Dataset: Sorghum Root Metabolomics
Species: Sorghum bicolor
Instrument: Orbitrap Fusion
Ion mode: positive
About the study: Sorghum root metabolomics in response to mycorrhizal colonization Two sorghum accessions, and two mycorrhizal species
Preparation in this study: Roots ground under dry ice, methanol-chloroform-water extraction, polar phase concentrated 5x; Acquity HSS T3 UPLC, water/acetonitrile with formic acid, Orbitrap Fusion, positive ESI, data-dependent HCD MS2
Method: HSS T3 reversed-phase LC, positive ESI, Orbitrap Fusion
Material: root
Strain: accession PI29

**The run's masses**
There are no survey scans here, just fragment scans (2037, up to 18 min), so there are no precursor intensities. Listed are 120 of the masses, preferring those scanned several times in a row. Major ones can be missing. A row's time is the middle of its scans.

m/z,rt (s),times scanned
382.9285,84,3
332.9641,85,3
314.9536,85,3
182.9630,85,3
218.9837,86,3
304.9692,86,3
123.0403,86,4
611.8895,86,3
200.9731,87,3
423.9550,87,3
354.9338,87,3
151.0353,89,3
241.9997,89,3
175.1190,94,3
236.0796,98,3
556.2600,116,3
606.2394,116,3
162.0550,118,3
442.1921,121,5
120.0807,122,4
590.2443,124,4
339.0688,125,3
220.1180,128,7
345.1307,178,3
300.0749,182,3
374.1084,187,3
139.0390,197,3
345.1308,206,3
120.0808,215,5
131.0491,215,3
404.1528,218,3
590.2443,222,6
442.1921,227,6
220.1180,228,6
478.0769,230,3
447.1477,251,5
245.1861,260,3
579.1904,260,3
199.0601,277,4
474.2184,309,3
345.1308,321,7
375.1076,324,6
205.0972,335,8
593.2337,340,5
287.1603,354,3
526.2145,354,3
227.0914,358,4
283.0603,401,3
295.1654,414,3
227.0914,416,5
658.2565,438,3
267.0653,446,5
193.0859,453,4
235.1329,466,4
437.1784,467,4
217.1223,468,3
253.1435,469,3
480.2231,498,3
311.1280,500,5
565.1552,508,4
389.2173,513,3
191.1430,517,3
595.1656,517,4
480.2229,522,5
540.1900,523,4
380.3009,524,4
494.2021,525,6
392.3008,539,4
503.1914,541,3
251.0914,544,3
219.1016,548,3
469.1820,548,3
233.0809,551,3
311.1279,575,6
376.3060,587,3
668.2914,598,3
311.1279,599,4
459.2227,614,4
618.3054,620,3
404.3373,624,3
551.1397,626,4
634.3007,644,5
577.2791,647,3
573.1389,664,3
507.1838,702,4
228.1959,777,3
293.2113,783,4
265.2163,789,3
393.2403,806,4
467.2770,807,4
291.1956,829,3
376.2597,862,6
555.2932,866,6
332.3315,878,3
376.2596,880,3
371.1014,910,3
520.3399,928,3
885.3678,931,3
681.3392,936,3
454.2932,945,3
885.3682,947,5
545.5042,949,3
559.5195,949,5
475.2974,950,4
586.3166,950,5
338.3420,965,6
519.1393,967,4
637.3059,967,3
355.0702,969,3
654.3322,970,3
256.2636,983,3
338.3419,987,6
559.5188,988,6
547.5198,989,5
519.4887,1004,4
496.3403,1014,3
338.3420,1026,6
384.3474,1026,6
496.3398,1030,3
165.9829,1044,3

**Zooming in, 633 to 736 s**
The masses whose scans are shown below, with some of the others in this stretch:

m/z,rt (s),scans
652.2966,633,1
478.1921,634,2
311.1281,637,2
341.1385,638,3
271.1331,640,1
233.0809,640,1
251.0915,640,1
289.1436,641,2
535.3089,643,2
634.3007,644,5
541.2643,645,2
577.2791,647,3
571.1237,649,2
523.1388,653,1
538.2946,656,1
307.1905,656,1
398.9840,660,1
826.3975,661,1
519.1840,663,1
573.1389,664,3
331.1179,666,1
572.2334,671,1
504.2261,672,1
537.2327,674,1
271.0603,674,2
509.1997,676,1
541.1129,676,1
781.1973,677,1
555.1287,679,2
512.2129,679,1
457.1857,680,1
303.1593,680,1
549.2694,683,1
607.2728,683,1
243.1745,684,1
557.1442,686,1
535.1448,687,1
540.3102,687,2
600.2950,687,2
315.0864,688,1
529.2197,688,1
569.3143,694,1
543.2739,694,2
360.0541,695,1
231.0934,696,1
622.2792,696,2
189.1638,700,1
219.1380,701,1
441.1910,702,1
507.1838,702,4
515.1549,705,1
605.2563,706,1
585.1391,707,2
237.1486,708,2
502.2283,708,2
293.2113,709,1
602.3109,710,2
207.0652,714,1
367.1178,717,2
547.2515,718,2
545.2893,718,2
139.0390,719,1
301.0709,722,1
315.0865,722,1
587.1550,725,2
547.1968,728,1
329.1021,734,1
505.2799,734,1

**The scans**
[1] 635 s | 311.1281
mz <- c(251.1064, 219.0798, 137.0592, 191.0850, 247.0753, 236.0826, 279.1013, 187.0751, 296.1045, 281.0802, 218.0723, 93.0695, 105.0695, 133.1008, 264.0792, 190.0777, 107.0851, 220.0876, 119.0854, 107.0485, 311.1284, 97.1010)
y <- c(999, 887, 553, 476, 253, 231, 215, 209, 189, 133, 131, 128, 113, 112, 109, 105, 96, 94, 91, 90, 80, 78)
Composition C19H19O4+; not identified further. (p = 1.00).
Peaks:
  m/z 93.0695 C7H9+
  m/z 97.1010 C7H13+
  m/z 105.0695 C8H9+
  m/z 107.0485 C7H7O+
  m/z 107.0851 C8H11+
  m/z 119.0854 C9H11+
  m/z 133.1008 C10H13+
  m/z 137.0592 C8H9O2+
  m/z 187.0751 C12H11O2+
  m/z 190.0777 C15H10+•
  m/z 191.0850 C15H11+
  m/z 218.0723 C16H10O+•
  m/z 219.0798 C16H11O+
  m/z 236.0826 C16H12O2+•
  m/z 251.1064 C17H15O2+
  m/z 279.1013 C18H15O3+
  m/z 281.0802 C17H13O4+
  m/z 311.1284 C19H19O4+ precursor

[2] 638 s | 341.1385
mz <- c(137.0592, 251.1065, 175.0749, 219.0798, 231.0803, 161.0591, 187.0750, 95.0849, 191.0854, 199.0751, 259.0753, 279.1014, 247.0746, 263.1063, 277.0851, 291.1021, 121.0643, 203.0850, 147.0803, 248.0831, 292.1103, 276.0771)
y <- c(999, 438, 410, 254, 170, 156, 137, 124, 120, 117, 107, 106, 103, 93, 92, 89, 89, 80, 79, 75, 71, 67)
Composition C20H21O5+; not identified further. (p = 1.00).
Peaks:
  m/z 95.0849 C7H11+
  m/z 121.0643 C8H9O+
  m/z 137.0592 C8H9O2+
  m/z 147.0803 C10H11O+
  m/z 161.0591 C10H9O2+
  m/z 175.0749 C11H11O2+
  m/z 187.0750 C12H11O2+
  m/z 191.0854 C15H11+
  m/z 199.0751 C13H11O2+
  m/z 203.0850 C16H11+
  m/z 219.0798 C16H11O+
  m/z 231.0803 C17H11O+
  m/z 247.0746 C17H11O2+
  m/z 251.1065 C17H15O2+
  m/z 263.1063 C18H15O2+
  m/z 277.0851 C18H13O3+
Ranked candidates for C20H22O6 [M+H-H2O]+:
  Dehydrodiconiferyl alcohol, COc1cc(C2Oc3c(OC)cc(C=CCO)cc3C2CO)ccc1O 0.10
  COc1cc(C2Oc3cc(C=CCO)cc(OC)c3C2CO)ccc1O 0.03
  something else 0.87

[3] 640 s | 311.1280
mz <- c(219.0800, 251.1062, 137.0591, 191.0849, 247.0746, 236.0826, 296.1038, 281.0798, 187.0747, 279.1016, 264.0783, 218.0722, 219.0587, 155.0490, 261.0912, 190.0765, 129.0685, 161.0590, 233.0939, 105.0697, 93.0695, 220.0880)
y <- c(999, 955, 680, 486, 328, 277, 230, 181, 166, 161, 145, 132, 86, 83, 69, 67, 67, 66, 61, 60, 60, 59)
Composition C19H19O4+; not identified further. (p = 1.00).
Peaks:
  m/z 93.0695 C7H9+
  m/z 105.0697 C8H9+
  m/z 129.0685 C10H9+
  m/z 137.0591 C8H9O2+
  m/z 155.0490 C11H7O+
  m/z 161.0590 C10H9O2+
  m/z 187.0747 C12H11O2+
  m/z 191.0849 C15H11+
  m/z 218.0722 C16H10O+•
  m/z 219.0800 C16H11O+
  m/z 236.0826 C16H12O2+•
  m/z 247.0746 C17H11O2+
  m/z 251.1062 C17H15O2+
  m/z 281.0798 C17H13O4+
  m/z 296.1038 C18H16O4+•

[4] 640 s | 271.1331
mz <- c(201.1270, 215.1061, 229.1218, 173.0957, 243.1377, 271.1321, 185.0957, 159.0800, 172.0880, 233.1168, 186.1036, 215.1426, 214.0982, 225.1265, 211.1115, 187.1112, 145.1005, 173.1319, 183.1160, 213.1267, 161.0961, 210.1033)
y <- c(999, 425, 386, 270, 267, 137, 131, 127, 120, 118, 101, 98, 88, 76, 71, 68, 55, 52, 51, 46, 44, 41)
Composition C17H19O3+; not identified further. (p = 0.99).
Peaks:
  m/z 145.1005 C11H13+
  m/z 159.0800 C11H11O+
  m/z 161.0961 C11H13O+
  m/z 172.0880 C12H12O+•
  m/z 173.0957 C12H13O+
  m/z 173.1319 C13H17+
  m/z 183.1160 C14H15+
  m/z 185.0957 C13H13O+
  m/z 186.1036 C13H14O+•
  m/z 187.1112 C13H15O+
  m/z 201.1270 C14H17O+
  m/z 211.1115 C15H15O+
  m/z 213.1267 C15H17O+
  m/z 215.1061 C14H15O2+
  m/z 215.1426 C15H19O+
  m/z 225.1265 C16H17O+
  m/z 229.1218 C15H17O2+
  m/z 233.1168 C14H17O3+
  m/z 243.1377 C16H19O2+
  m/z 271.1321 C17H19O3+ precursor

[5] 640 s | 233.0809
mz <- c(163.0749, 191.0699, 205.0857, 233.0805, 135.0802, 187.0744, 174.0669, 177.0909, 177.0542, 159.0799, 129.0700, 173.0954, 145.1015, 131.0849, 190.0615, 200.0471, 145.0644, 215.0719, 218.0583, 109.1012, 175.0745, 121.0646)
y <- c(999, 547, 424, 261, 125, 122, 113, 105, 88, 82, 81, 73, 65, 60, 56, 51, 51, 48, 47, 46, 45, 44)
Composition C13H13O4+; not identified further. (p = 1.00).
Peaks:
  m/z 121.0646 C8H9O+
  m/z 129.0700 C10H9+
  m/z 131.0849 C10H11+
  m/z 135.0802 C9H11O+
  m/z 145.0644 C10H9O+
  m/z 145.1015 C11H13+
  m/z 159.0799 C11H11O+
  m/z 163.0749 C10H11O2+
  m/z 174.0669 C11H10O2+•
  m/z 175.0745 C11H11O2+
  m/z 177.0542 C10H9O3+
  m/z 177.0909 C11H13O2+
  m/z 187.0744 C12H11O2+
  m/z 191.0699 C11H11O3+
  m/z 205.0857 C12H13O3+
  m/z 233.0805 C13H13O4+ precursor

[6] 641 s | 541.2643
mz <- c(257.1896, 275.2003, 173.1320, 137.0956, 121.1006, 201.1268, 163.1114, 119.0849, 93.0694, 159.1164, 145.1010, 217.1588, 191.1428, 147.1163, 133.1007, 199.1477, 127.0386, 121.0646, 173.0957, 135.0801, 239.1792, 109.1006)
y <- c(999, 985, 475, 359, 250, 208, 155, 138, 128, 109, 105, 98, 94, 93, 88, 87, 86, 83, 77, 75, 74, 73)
Composition C27H41O11+; not identified further. (p = 0.97).
Peaks:
  m/z 93.0694 C7H9+
  m/z 109.1006 C8H13+
  m/z 119.0849 C9H11+
  m/z 121.0646 C8H9O+
  m/z 121.1006 C9H13+
  m/z 127.0386 C6H7O3+
  m/z 133.1007 C10H13+
  m/z 135.0801 C9H11O+
  m/z 137.0956 C9H13O+
  m/z 145.1010 C11H13+
  m/z 147.1163 C11H15+
  m/z 159.1164 C12H15+
  m/z 163.1114 C11H15O+
  m/z 173.0957 C12H13O+
  m/z 173.1320 C13H17+
  m/z 191.1428 C13H19O+
  m/z 199.1477 C15H19+
  m/z 201.1268 C14H17O+
  m/z 217.1588 C15H21O+
  m/z 239.1792 C18H23+
  m/z 257.1896 C18H25O+
  m/z 275.2003 C18H27O2+

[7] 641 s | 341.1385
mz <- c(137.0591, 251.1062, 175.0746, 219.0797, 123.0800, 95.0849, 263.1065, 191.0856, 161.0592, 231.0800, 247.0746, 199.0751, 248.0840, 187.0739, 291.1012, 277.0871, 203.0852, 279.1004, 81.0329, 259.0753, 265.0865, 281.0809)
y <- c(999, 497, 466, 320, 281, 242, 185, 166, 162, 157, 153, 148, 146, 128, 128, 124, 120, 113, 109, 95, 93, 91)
Composition C20H21O5+; not identified further. (p = 1.00).
Peaks:
  m/z 81.0329 C5H5O+
  m/z 95.0849 C7H11+
  m/z 123.0800 C8H11O+
  m/z 137.0591 C8H9O2+
  m/z 161.0592 C10H9O2+
  m/z 175.0746 C11H11O2+
  m/z 187.0739 C12H11O2+
  m/z 191.0856 C15H11+
  m/z 199.0751 C13H11O2+
  m/z 203.0852 C16H11+
  m/z 219.0797 C16H11O+
  m/z 231.0800 C17H11O+
  m/z 247.0746 C17H11O2+
  m/z 251.1062 C17H15O2+
  m/z 263.1065 C18H15O2+
  m/z 279.1004 C18H15O3+
  m/z 291.1012 C19H15O3+
Ranked candidates for C20H22O6 [M+H-H2O]+:
  Dehydrodiconiferyl alcohol, COc1cc(C2Oc3c(OC)cc(C=CCO)cc3C2CO)ccc1O 0.09
  COc1cc(C2Oc3cc(C=CCO)cc(OC)c3C2CO)ccc1O 0.03
  something else 0.88

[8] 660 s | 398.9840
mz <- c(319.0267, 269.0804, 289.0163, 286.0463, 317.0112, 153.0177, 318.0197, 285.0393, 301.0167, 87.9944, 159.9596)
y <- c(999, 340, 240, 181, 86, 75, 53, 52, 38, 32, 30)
Ion C15H11O9S2+, likely [M+H]+ of C15H10O9S2; structure open. (p = 0.95).
Peaks:
  m/z 153.0177 C7H5O4+
  m/z 286.0463 C15H10O6+•
  m/z 289.0163 C14H9O5S+
  m/z 319.0267 C15H11O6S+
Ranked candidates for C15H10O9S2 [M+H]+:
  O=c1cc(-c2ccc(O)c(O)c2SS(=O)(=O)O)oc2cc(O)cc(O)c12 (in silico) 0.13
  something else 0.87

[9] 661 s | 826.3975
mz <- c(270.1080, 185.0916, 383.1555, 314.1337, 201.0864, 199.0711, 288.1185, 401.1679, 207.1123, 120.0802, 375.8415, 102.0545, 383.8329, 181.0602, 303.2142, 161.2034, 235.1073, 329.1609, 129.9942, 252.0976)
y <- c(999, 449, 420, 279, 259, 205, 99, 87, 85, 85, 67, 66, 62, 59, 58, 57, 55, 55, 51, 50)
Low-mass fragments fit 120.0802 C8H10N+, 102.0545 C4H8NO2+. No confident formula. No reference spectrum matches.

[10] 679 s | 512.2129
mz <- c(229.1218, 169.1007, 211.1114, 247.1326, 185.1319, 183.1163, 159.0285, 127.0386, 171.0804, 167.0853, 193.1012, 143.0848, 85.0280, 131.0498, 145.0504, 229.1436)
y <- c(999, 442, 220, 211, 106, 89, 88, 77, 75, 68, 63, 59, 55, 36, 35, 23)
Ion C24H34NO11+, likely [M+NH4]+ of C24H30O11; structure open. (p = 0.98).
Peaks:
  m/z 85.0280 C4H5O2+
  m/z 127.0386 C6H7O3+
  m/z 143.0848 C11H11+
  m/z 159.0285 C6H7O5+
  m/z 167.0853 C13H11+
  m/z 169.1007 C13H13+
  m/z 171.0804 C12H11O+
  m/z 183.1163 C14H15+
  m/z 185.1319 C14H17+
  m/z 193.1012 C15H13+
  m/z 211.1114 C15H15O+
  m/z 229.1218 C15H17O2+
  m/z 247.1326 C15H19O3+

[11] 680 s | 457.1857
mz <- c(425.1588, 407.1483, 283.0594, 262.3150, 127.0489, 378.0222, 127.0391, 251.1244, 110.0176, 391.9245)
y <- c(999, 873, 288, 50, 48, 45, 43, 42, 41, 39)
Composition C25H29O8+; not identified further. (p = 0.97).
Peaks:
  m/z 127.0391 C6H7O3+
  m/z 283.0594 C16H11O5+
  m/z 407.1483 C24H23O6+
  m/z 425.1588 C24H25O7+

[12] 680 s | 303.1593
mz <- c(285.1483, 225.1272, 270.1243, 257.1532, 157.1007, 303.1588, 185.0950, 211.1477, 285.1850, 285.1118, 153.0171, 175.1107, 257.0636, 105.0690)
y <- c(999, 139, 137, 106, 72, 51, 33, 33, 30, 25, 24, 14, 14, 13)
Composition C18H23O4+; not identified further. (p = 1.00).
Peaks:
  m/z 157.1007 C12H13+
  m/z 225.1272 C16H17O+
  m/z 257.1532 C17H21O2+
  m/z 270.1243 C17H18O3+•
  m/z 285.1483 C18H21O3+
  m/z 303.1588 C18H23O4+ precursor

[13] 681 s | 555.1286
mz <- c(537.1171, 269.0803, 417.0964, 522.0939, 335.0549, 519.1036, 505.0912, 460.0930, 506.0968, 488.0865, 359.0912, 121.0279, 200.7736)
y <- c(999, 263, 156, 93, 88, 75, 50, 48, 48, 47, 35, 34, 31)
Ion C31H23O10+, likely [M+H]+ of C31H22O10; structure open. (p = 0.96).
Peaks:
  m/z 269.0803 C16H13O4+
  m/z 505.0912 C30H17O8+
  m/z 537.1171 C31H21O9+

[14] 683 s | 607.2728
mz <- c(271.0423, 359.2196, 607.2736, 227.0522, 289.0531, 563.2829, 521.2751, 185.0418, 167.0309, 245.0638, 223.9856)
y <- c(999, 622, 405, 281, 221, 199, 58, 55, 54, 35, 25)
Ion C29H44NaO12+, likely [M+Na]+ of C29H44O12; structure open.

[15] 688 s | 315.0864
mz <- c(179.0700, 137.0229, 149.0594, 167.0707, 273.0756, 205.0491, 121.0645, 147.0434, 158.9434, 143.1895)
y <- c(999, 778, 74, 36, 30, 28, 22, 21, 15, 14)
Ion C17H15O6+, likely [M+H]+ of C17H14O6; structure open. (p = 0.75).
Peaks:
  m/z 137.0229 C7H5O3+
  m/z 149.0594 C9H9O2+
  m/z 179.0700 C10H11O3+

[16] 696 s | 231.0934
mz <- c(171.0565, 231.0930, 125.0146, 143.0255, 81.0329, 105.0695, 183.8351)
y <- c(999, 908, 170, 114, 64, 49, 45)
Tentative composition C14H16OP+. Much of the strong signal is not assigned to this ion.

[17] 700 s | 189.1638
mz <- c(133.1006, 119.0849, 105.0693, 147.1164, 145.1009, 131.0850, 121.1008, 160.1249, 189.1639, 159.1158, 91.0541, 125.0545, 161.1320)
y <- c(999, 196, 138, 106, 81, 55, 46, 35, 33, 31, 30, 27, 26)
Composition C14H21+; not identified further. (p = 1.00).
Peaks:
  m/z 105.0693 C8H9+
  m/z 119.0849 C9H11+
  m/z 121.1008 C9H13+
  m/z 131.0850 C10H11+
  m/z 133.1006 C10H13+
  m/z 145.1009 C11H13+
  m/z 147.1164 C11H15+
  m/z 189.1639 C14H21+ precursor

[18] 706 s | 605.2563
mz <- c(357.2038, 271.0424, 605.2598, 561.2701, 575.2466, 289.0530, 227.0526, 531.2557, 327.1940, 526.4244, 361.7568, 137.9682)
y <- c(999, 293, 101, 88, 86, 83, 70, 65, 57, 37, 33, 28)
Ion C29H42NaO12+, likely [M+Na]+ of C29H42O12; structure open. (p = 0.98). Class: Prenol lipids.
Peaks:
  m/z 227.0526 C8H12NaO6+
  m/z 327.1940 C21H27O3+
  m/z 357.2038 C22H29O4+
  m/z 605.2598 C29H42NaO12+ precursor

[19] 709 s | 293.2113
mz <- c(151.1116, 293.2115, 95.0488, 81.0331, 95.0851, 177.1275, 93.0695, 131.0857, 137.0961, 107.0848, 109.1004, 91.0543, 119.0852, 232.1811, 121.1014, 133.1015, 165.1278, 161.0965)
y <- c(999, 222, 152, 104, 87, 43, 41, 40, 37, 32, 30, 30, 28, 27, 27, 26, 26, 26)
Composition C18H29O3+; not identified further. (p = 1.00).
Peaks:
  m/z 81.0331 C5H5O+
  m/z 93.0695 C7H9+
  m/z 95.0488 C6H7O+
  m/z 95.0851 C7H11+
  m/z 151.1116 C10H15O+
  m/z 177.1275 C12H17O+
  m/z 293.2115 C18H29O3+ precursor
Ranked candidates for C18H28O3 [M+H]+:
  CCCCCc1ccc(C=CCCCCCCC(=O)O)o1 (in silico) 0.12
  something else 0.88

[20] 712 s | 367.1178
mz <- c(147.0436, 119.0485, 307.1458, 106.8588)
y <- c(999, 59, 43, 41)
Composition C21H19O6+; not identified further. (p = 0.95).
Peaks:
  m/z 119.0485 C8H7O+
  m/z 147.0436 C9H7O2+

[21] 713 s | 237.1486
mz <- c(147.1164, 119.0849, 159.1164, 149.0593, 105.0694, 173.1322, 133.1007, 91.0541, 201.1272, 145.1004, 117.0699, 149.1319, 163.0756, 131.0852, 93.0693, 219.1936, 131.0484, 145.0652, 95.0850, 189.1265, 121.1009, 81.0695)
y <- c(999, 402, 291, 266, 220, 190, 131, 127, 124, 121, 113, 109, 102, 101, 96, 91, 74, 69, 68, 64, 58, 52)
Ion C14H21O3+, likely [M+H]+ of C14H20O3; structure open. (p = 0.91).
Peaks:
  m/z 81.0695 C6H9+
  m/z 91.0541 C7H7+
  m/z 93.0693 C7H9+
  m/z 95.0850 C7H11+
  m/z 105.0694 C8H9+
  m/z 117.0699 C9H9+
  m/z 119.0849 C9H11+
  m/z 121.1009 C9H13+
  m/z 131.0852 C10H11+
  m/z 133.1007 C10H13+
  m/z 145.1004 C11H13+
  m/z 147.1164 C11H15+
  m/z 149.0593 C9H9O2+
  m/z 149.1319 C11H17+
  m/z 159.1164 C12H15+
  m/z 163.0756 C10H11O2+
  m/z 173.1322 C13H17+
  m/z 189.1265 C13H17O+
  m/z 201.1272 C14H17O+

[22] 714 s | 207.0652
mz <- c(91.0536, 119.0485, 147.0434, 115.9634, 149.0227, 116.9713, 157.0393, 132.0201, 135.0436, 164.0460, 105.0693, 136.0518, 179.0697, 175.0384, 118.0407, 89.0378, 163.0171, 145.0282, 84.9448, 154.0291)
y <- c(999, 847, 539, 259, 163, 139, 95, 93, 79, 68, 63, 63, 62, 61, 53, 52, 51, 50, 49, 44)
Composition C11H11O4+; not identified further. (p = 1.00).
Peaks:
  m/z 89.0378 C7H5+
  m/z 91.0536 C7H7+
  m/z 105.0693 C8H9+
  m/z 119.0485 C8H7O+
  m/z 135.0436 C8H7O2+
  m/z 145.0282 C9H5O2+
  m/z 147.0434 C9H7O2+
  m/z 149.0227 C8H5O3+
  m/z 175.0384 C10H7O3+
  m/z 179.0697 C10H11O3+

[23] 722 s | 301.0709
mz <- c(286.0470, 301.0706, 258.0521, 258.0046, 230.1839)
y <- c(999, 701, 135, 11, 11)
Composition C16H13O6+; not identified further. (p = 1.00). Class: Flavonoids.
Peaks:
  m/z 258.0521 C14H10O5+•
  m/z 286.0470 C15H10O6+•
  m/z 301.0706 C16H13O6+ precursor

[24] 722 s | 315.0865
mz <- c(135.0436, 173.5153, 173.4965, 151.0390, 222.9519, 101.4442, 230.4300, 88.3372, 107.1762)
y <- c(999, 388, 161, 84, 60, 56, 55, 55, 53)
Ion C17H15O6+, likely [M+H]+ of C17H14O6; structure open. (p = 0.77).
Peaks:
  m/z 135.0436 C8H7O2+
  m/z 151.0390 C8H7O3+
Ranked candidates for C17H14O6 [M+H]+:
  CC(=O)Oc1cc2c(cc1Cc1ccc3c(c1)OCO3)OCO2 0.07
  Cc1cccc(C(=O)OCC(=O)c2ccc3c(c2)OCO3)c1O 0.04
  something else 0.89

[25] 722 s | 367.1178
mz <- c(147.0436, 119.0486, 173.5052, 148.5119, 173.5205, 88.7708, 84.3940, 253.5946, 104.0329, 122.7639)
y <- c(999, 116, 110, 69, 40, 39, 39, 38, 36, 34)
Composition C21H19O6+; not identified further. (p = 0.91).
Peaks:
  m/z 119.0486 C8H7O+
  m/z 147.0436 C9H7O2+

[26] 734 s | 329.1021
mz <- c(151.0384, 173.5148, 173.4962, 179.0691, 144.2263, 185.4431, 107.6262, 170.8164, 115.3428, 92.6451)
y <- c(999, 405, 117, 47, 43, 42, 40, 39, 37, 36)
Composition C18H17O6+; not identified further. (p = 0.91).
Peaks:
  m/z 151.0384 C8H7O3+
  m/z 179.0691 C10H11O3+

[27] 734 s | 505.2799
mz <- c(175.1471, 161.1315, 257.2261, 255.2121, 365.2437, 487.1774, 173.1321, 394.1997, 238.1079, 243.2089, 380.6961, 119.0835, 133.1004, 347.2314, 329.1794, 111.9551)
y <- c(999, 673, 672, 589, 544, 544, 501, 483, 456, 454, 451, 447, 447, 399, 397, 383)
Tentative composition C28H41O8+.

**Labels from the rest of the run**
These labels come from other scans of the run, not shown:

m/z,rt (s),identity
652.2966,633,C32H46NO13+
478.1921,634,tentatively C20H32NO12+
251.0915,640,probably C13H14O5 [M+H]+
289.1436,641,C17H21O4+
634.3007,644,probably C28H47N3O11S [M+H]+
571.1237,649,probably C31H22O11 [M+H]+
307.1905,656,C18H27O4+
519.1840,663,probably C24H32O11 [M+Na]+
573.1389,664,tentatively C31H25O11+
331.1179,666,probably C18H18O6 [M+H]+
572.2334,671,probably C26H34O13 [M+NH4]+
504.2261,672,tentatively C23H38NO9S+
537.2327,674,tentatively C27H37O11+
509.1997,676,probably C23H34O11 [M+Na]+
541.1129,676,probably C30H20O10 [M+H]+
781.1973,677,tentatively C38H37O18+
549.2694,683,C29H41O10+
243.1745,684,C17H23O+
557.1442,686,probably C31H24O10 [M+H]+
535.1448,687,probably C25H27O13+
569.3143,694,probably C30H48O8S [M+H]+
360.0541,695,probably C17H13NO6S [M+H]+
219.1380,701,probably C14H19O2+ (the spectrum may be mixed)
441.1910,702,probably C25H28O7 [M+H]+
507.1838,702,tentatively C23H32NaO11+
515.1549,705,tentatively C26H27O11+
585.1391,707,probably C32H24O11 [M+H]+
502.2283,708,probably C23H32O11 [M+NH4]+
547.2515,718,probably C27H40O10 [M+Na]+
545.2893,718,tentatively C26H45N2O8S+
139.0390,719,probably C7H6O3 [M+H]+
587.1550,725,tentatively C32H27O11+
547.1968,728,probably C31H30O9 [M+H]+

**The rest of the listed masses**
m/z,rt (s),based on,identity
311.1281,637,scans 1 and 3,C19H19O4+
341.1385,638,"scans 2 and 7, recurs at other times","C20H21O5+ (perhaps background, or a peak's tail)"
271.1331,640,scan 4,C17H19O3+
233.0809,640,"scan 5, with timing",probably [M+H-H2O]+ of the molecule that gives 251.0915 (C13H14O5)
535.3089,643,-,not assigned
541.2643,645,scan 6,C27H41O11+
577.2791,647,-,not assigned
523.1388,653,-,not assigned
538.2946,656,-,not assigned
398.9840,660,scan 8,probably C15H10O9S2 [M+H]+
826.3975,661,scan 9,not assigned
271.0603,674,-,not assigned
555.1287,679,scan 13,probably C31H22O10 [M+H]+
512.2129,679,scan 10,probably C24H30O11 [M+NH4]+
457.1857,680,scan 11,C25H29O8+
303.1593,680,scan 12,C18H23O4+
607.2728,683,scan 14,probably C29H44O12 [M+Na]+
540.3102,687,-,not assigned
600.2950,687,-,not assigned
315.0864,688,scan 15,probably C17H14O6 [M+H]+
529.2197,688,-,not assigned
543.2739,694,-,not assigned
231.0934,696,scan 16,tentatively C14H16OP+ (the spectrum may be mixed)
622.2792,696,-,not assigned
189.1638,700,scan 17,C14H21+
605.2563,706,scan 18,probably C29H42O12 [M+Na]+
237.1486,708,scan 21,probably C14H20O3 [M+H]+
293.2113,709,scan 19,C18H29O3+
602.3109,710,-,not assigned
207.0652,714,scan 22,C11H11O4+
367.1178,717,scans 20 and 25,C21H19O6+
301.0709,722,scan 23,C16H13O6+
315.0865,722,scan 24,probably C17H14O6 [M+H]+
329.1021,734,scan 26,C18H17O6+
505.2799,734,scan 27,tentatively C28H41O8+

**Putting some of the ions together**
- At 640 s, 2 masses probably come from one molecule, C13H14O5: 251.0915 [M+H]+ and 233.0809 [M+H-H2O]+.